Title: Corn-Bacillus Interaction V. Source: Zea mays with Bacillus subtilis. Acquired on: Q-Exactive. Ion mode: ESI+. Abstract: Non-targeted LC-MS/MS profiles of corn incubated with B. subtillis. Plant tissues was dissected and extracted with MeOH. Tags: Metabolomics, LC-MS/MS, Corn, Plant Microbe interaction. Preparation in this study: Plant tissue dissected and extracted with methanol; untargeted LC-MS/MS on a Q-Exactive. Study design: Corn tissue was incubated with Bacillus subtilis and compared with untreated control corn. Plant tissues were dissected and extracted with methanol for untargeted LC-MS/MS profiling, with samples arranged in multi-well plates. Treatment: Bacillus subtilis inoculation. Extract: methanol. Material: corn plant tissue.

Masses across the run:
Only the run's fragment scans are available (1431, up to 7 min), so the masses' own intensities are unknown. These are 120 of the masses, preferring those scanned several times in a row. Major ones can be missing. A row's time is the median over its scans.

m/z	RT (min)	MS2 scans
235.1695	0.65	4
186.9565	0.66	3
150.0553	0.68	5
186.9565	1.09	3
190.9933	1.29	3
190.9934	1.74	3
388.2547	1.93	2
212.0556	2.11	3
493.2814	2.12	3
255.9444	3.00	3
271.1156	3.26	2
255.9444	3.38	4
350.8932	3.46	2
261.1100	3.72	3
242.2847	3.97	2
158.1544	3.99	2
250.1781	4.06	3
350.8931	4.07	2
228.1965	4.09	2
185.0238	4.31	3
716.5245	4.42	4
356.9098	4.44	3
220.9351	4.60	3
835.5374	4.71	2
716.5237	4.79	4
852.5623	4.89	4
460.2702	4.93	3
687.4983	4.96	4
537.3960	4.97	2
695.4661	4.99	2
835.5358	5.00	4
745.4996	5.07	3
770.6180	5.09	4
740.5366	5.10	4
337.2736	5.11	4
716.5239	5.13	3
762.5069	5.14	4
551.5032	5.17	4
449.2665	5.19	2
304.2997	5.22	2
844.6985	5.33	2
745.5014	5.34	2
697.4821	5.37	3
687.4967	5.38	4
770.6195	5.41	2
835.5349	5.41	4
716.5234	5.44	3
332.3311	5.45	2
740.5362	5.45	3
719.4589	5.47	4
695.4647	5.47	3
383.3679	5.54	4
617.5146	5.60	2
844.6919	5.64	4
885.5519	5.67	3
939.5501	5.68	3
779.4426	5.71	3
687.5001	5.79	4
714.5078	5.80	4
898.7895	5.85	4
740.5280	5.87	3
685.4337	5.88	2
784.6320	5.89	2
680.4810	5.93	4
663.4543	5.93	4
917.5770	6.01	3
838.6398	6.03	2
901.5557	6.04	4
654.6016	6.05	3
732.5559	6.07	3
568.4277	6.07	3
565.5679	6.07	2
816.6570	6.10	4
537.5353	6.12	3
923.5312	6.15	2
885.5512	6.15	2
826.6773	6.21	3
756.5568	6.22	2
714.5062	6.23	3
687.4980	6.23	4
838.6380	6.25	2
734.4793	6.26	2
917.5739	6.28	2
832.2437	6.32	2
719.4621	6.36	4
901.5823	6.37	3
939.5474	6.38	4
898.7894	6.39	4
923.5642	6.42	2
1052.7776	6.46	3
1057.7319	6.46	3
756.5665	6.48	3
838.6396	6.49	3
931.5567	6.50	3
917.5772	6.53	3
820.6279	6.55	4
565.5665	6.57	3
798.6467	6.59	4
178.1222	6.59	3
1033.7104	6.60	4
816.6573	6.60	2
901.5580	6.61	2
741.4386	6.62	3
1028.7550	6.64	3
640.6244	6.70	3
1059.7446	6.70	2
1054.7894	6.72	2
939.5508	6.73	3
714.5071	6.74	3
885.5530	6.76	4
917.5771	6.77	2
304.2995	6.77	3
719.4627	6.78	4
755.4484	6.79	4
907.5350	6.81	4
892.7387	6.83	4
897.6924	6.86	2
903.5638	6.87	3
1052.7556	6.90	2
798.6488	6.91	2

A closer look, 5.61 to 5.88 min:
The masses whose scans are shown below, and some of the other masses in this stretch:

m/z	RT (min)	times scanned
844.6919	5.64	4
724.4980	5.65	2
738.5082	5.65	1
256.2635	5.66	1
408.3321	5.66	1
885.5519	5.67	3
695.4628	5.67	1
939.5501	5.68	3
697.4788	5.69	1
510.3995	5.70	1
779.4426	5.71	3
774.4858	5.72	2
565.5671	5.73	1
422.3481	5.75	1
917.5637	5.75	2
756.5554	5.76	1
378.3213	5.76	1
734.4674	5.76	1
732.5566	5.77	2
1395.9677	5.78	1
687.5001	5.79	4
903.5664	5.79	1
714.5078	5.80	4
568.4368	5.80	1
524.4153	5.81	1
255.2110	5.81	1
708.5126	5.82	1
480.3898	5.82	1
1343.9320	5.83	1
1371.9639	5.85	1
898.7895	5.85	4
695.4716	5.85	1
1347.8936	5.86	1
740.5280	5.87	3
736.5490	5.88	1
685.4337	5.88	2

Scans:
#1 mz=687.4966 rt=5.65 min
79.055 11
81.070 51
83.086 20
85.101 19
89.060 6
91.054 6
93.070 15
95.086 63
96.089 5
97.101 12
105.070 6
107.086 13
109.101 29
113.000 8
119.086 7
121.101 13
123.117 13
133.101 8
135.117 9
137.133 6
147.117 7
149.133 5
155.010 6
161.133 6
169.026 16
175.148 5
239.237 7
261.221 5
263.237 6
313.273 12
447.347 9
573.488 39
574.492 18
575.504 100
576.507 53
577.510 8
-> Likely formula C38H71O8P ([M+H]+, ion C38H72O8P+).
Peak formulas, by exact mass: 575.504 C37H67O4+; 573.488 C37H65O4+; 447.347 C28H47O4+; 313.273 C19H37O3+; 263.237 C18H31O+; 261.221 C18H29O+; 239.237 C16H31O+; 175.148 C13H19+; 169.026 C4H10O5P+; 161.133 C12H17+; 155.010 C3H8O5P+; 149.133 C11H17+; 147.117 C11H15+; 137.133 C10H17+; 135.117 C10H15+; 133.101 C10H13+; 123.117 C9H15+; 121.101 C9H13+; 119.086 C9H11+; 113.000 CH6O4P+; 109.101 C8H13+; 107.086 C8H11+; 105.070 C8H9+; 97.101 C7H13+; 95.086 C7H11+; 93.070 C7H9+; 91.054 C7H7+; 85.101 C6H13+; 83.086 C6H11+; 81.070 C6H9+; 79.055 C6H7+

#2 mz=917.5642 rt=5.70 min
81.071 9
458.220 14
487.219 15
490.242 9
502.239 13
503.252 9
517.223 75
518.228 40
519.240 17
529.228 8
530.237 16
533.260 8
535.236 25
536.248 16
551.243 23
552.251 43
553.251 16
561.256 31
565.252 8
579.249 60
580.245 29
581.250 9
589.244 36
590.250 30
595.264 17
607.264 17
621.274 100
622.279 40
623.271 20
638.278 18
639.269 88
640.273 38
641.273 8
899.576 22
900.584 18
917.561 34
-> Fragments with one fitting formula: 81.071 C6H9+. No formula scored well. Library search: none.

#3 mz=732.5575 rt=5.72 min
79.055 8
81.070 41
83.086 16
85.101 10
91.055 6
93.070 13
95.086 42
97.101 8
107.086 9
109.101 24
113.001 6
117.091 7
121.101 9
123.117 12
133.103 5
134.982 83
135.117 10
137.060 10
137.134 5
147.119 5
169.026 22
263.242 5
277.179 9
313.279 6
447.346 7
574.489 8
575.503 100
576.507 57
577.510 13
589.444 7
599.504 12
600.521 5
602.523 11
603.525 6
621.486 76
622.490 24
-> Best ion formula, uncertain: C40H79NO8P+.
Peak formulas, by exact mass: 621.486 C34H70O7P+; 599.504 C39H67O4+; 575.503 C37H67O4+; 277.179 C17H25O3+; 169.026 C4H10O5P+; 137.060 C8H9O2+; 135.117 C10H15+; 123.117 C9H15+; 121.101 C9H13+; 117.091 C6H13O2+; 109.101 C8H13+; 107.086 C8H11+; 97.101 C7H13+; 95.086 C7H11+; 93.070 C7H9+; 91.055 C7H7+; 85.101 C6H13+; 83.086 C6H11+; 81.070 C6H9+; 79.055 C6H7+

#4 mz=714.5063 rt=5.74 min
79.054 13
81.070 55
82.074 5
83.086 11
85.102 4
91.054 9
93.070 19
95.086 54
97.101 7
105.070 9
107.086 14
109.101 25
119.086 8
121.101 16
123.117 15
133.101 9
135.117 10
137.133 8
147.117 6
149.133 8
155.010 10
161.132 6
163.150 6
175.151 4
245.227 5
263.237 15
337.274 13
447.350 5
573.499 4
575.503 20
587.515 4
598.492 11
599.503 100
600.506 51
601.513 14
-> Best ion formula, uncertain: C39H73NO8P+.
Peak formulas, by exact mass: 575.503 C37H67O4+; 573.499 C34H70O4P+; 337.274 C21H37O3+; 263.237 C18H31O+; 245.227 C18H29+; 161.132 C12H17+; 155.010 C3H8O5P+; 149.133 C11H17+; 147.117 C11H15+; 137.133 C10H17+; 135.117 C10H15+; 133.101 C10H13+; 123.117 C9H15+; 121.101 C9H13+; 119.086 C9H11+; 109.101 C8H13+; 107.086 C8H11+; 105.070 C8H9+; 97.101 C7H13+; 95.086 C7H11+; 93.070 C7H9+; 91.054 C7H7+; 85.102 C6H13+; 83.086 C6H11+; 81.070 C6H9+; 79.054 C6H7+

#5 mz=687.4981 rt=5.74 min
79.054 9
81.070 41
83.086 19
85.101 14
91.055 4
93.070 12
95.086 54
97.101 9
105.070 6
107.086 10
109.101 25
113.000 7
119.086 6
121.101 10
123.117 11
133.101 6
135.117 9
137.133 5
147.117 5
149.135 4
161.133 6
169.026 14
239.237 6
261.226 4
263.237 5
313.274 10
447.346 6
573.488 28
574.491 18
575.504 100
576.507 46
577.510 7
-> Likely formula C38H71O8P ([M+H]+, ion C38H72O8P+).
Peak formulas, by exact mass: 575.504 C37H67O4+; 573.488 C37H65O4+; 447.346 C28H47O4+; 313.274 C19H37O3+; 263.237 C18H31O+; 239.237 C16H31O+; 169.026 C4H10O5P+; 161.133 C12H17+; 147.117 C11H15+; 137.133 C10H17+; 135.117 C10H15+; 133.101 C10H13+; 123.117 C9H15+; 121.101 C9H13+; 119.086 C9H11+; 113.000 CH6O4P+; 109.101 C8H13+; 107.086 C8H11+; 105.070 C8H9+; 97.101 C7H13+; 95.086 C7H11+; 93.070 C7H9+; 91.055 C7H7+; 85.101 C6H13+; 83.086 C6H11+; 81.070 C6H9+; 79.054 C6H7+

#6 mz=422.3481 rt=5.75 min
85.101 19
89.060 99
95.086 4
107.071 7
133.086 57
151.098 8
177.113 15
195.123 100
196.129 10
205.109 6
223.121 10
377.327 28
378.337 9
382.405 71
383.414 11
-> Likely formula C22H44O6 ([M+NH4]+, ion C22H48NO6+).
Peak formulas, by exact mass: 377.327 C21H45O5+; 195.123 C8H19O5+; 95.086 C7H11+; 85.101 C6H13+
Ranked candidates for C22H44O6 [M+NH4]+: CCCCCCCCCCCCCOCCOCCOCCOCCOC=O (in silico): 0.12; something else: 0.88

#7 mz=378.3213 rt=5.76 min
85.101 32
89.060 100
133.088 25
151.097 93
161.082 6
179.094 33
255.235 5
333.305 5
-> Composition C20H44NO5+; not identified further.
Peak formulas, by exact mass: 151.097 C6H15O4+; 85.101 C6H13+

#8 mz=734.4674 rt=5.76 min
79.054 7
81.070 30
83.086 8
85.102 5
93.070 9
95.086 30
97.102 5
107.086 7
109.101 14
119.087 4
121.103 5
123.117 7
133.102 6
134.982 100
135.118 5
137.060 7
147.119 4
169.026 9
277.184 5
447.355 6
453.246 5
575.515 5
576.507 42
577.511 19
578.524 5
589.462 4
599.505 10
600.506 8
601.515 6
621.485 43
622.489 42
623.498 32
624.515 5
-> Fragments with one fitting formula: 133.102 C10H13+, 123.117 C9H15+, 109.101 C8H13+, 107.086 C8H11+, 95.086 C7H11+, 93.070 C7H9+, 85.102 C6H13+, 83.086 C6H11+, 81.070 C6H9+, 79.054 C6H7+. No formula scored well. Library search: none.

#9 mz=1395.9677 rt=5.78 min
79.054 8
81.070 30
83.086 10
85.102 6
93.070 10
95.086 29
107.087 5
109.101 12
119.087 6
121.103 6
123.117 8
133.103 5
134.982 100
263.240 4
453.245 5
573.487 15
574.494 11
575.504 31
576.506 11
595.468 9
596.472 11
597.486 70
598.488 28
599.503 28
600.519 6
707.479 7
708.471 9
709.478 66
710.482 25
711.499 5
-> Appears at about the same time as scan 1, and the two masses fit one molecule, C38H71O8P, as [M+H]+ there and [2M+Na]+ here. The ion is then C76H142NaO16P2+.

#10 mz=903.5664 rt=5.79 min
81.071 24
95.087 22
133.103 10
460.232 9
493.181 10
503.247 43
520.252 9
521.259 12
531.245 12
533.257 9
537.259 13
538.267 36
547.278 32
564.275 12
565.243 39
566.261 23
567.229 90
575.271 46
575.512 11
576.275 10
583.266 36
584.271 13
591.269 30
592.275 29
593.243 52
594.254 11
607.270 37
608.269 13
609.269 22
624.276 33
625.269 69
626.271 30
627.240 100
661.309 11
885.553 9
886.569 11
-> Best ion formula, uncertain: C55H75N4O7+. A better scan would help confirm this.
Peak formulas, by exact mass: 885.553 C55H73N4O6+; 625.269 C35H37N4O7+; 609.269 C35H37N4O6+; 607.270 C38H39O7+; 593.243 C36H35NO7+•; 583.266 C36H39O7+; 567.229 C34H33NO7+•; 565.243 C33H33N4O5+; 564.275 C36H38NO5+; 547.278 C32H39N2O6+; 538.267 C30H38N2O7+•; 537.259 C30H37N2O7+; 533.257 C33H33N4O3+; 521.259 C34H35NO4+•; 493.181 C35H25O3+; 460.232 C25H34NO7+; 95.087 C7H11+; 81.071 C6H9+
Ranked candidates for C55H74N4O7 [M+H]+: C=Cc1c(C)c2cc3nc(c4c5nc(cc6[nH]c(cc1[nH]2)c(C)c6CC)C(C)=C5C(=O)OC4(O)C(=O)OC)C(CCC(=O)OCC=C(C)CCCC(C)CCCC(C)CCCC(C)C)C3C: 0.07; CCC1=C(C)C2=NC1=CC1=C(C)C3=C(O)C(O)(C(=O)OC)C(=C4NC(=CC5=NC(=C2)C(C(C)=O)=C5C)C(C)C4CCC(=O)OCC=C(C)CCCC(C)CCCC(C)CCCC(C)C)C3=N1: 0.04; something else: 0.89

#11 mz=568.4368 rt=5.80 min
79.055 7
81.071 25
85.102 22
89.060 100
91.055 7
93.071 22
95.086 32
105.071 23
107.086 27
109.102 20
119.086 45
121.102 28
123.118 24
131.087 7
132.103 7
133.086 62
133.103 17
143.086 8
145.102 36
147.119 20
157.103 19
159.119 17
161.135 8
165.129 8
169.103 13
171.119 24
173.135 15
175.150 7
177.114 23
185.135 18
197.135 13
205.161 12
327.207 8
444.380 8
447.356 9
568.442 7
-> Fragments with one fitting formula: 145.102 C11H13+, 143.086 C11H11+, 132.103 C6H14NO2+, 131.087 C10H11+, 121.102 C9H13+, 119.086 C9H11+, 107.086 C8H11+, 95.086 C7H11+, 93.071 C7H9+, 91.055 C7H7+, 89.060 C4H9O2+, 81.071 C6H9+, 79.055 C6H7+. Possible markers: 89.060 (polyethylene glycol unit). No formula scored well. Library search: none.

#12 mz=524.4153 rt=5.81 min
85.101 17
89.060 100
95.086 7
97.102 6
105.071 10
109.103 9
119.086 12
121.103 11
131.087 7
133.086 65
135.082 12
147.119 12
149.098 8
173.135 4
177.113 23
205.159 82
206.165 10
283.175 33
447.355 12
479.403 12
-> Best ion formula, uncertain: C27H58NO8+. A better scan would help confirm this.
Peak formulas, by exact mass: 283.175 C12H27O7+; 205.159 C14H21O+; 119.086 C9H11+; 97.102 C7H13+; 95.086 C7H11+; 85.101 C6H13+

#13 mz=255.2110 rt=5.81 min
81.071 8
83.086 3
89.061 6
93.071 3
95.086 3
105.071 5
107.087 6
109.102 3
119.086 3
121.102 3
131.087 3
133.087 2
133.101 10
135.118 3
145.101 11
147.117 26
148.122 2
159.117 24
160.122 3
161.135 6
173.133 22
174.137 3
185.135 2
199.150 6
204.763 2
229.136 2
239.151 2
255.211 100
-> Composition C19H27+; not identified further.
Peak formulas, by exact mass: 255.211 C19H27+ (precursor); 173.133 C13H17+; 159.117 C12H15+; 147.117 C11H15+; 145.101 C11H13+; 133.101 C10H13+; 131.087 C10H11+; 119.086 C9H11+; 107.087 C8H11+; 105.071 C8H9+; 95.086 C7H11+; 93.071 C7H9+; 83.086 C6H11+; 81.071 C6H9+
Ranked candidates for C19H30O2 [M+H-2H2O]+: CC12C=CCC1C1C(O)CC3CC(O)CCC3(C)C1CC2: 0.10; something else: 0.90

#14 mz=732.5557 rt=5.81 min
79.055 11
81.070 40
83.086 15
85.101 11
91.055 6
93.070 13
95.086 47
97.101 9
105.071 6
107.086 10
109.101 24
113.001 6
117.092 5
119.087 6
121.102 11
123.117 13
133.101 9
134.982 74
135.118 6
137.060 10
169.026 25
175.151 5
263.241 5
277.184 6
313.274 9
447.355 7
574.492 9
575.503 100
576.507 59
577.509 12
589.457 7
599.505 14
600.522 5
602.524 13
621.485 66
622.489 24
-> Best ion formula, uncertain: C40H79NO8P+.
Peak formulas, by exact mass: 621.485 C34H70O7P+; 602.524 C39H70O4+•; 599.505 C39H67O4+; 589.457 C33H66O6P+; 575.503 C37H67O4+; 313.274 C19H37O3+; 169.026 C4H10O5P+; 137.060 C8H9O2+; 133.101 C10H13+; 123.117 C9H15+; 121.102 C9H13+; 109.101 C8H13+; 107.086 C8H11+; 97.101 C7H13+; 95.086 C7H11+; 93.070 C7H9+; 91.055 C7H7+; 85.101 C6H13+; 83.086 C6H11+; 81.070 C6H9+; 79.055 C6H7+

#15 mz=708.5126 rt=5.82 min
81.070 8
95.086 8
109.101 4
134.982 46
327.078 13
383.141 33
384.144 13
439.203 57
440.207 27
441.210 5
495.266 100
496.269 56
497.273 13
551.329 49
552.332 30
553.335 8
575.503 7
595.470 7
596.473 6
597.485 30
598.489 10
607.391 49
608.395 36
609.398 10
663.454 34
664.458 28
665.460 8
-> Mass differences fit C2H7N to 663.454. Fragments with one fitting formula: 95.086 C7H11+, 81.070 C6H9+. No formula scored well. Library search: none.

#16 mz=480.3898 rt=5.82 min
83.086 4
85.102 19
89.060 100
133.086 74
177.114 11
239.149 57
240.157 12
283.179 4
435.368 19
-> Best ion formula, uncertain: C25H54NO7+.
Peak formulas, by exact mass: 435.368 C24H51O6+; 239.149 C10H23O6+; 85.102 C6H13+; 83.086 C6H11+

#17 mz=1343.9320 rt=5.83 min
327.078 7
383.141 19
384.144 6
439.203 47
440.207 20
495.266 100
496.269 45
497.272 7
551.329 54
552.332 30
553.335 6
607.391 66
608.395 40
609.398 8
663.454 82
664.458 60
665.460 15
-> Best ion formula, uncertain: C72H138NaO16P2+. Another ion of the same compound would help confirm this. Some main peaks are unassigned, so the spectrum may be mixed.

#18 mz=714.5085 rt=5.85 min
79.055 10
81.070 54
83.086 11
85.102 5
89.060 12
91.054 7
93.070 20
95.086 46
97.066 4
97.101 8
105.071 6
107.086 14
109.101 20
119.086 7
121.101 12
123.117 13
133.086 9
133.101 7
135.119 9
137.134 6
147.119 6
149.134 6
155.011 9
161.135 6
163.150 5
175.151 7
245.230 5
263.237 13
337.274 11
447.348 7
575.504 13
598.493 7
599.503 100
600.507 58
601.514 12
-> Composition C39H73NO8P+; not identified further.
Peak formulas, by exact mass: 598.493 C35H69NO4P+; 575.504 C37H67O4+; 447.348 C28H47O4+; 337.274 C21H37O3+; 263.237 C18H31O+; 155.011 C3H8O5P+; 133.101 C10H13+; 123.117 C9H15+; 121.101 C9H13+; 119.086 C9H11+; 109.101 C8H13+; 107.086 C8H11+; 97.101 C7H13+; 97.066 C6H9O+; 95.086 C7H11+; 93.070 C7H9+; 91.054 C7H7+; 85.102 C6H13+; 83.086 C6H11+; 81.070 C6H9+; 79.055 C6H7+

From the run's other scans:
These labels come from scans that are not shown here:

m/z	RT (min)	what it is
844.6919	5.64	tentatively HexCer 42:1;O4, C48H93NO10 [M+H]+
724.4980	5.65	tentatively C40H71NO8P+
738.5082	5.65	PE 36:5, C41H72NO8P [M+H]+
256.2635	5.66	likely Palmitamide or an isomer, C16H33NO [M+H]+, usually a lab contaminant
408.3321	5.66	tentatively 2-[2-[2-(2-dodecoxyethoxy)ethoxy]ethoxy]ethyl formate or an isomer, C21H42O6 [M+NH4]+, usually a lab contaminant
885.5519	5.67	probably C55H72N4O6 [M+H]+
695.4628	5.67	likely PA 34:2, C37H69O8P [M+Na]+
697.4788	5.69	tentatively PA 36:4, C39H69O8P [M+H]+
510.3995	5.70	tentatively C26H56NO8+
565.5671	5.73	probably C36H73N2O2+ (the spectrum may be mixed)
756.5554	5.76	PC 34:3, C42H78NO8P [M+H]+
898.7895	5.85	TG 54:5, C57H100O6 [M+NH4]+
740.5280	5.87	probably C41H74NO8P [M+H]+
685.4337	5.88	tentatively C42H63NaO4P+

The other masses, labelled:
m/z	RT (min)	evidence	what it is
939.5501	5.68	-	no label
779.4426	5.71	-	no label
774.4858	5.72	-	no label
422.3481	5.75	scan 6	probably C22H44O6 [M+NH4]+
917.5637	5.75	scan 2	no label
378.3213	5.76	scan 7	C20H44NO5+
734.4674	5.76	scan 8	no label
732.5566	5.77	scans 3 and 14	tentatively C40H79NO8P+
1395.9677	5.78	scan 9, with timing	probably [2M+Na]+ of the molecule that gives 687.5001 (C38H71O8P)
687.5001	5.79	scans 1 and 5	probably C38H71O8P [M+H]+
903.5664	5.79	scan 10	tentatively C55H75N4O7+
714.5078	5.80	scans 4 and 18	tentatively C39H73NO8P+
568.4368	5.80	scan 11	no label
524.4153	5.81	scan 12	tentatively C27H58NO8+
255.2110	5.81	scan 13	C19H27+
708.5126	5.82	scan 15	no label
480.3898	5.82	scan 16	tentatively C25H54NO7+
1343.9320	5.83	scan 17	tentatively C72H138NaO16P2+ (the spectrum may be mixed)
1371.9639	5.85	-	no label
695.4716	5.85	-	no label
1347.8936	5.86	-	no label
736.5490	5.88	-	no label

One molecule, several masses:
- At 5.79 min, 2 masses probably come from one molecule, C38H71O8P: 687.5001 [M+H]+ and 1395.9677 [2M+Na]+.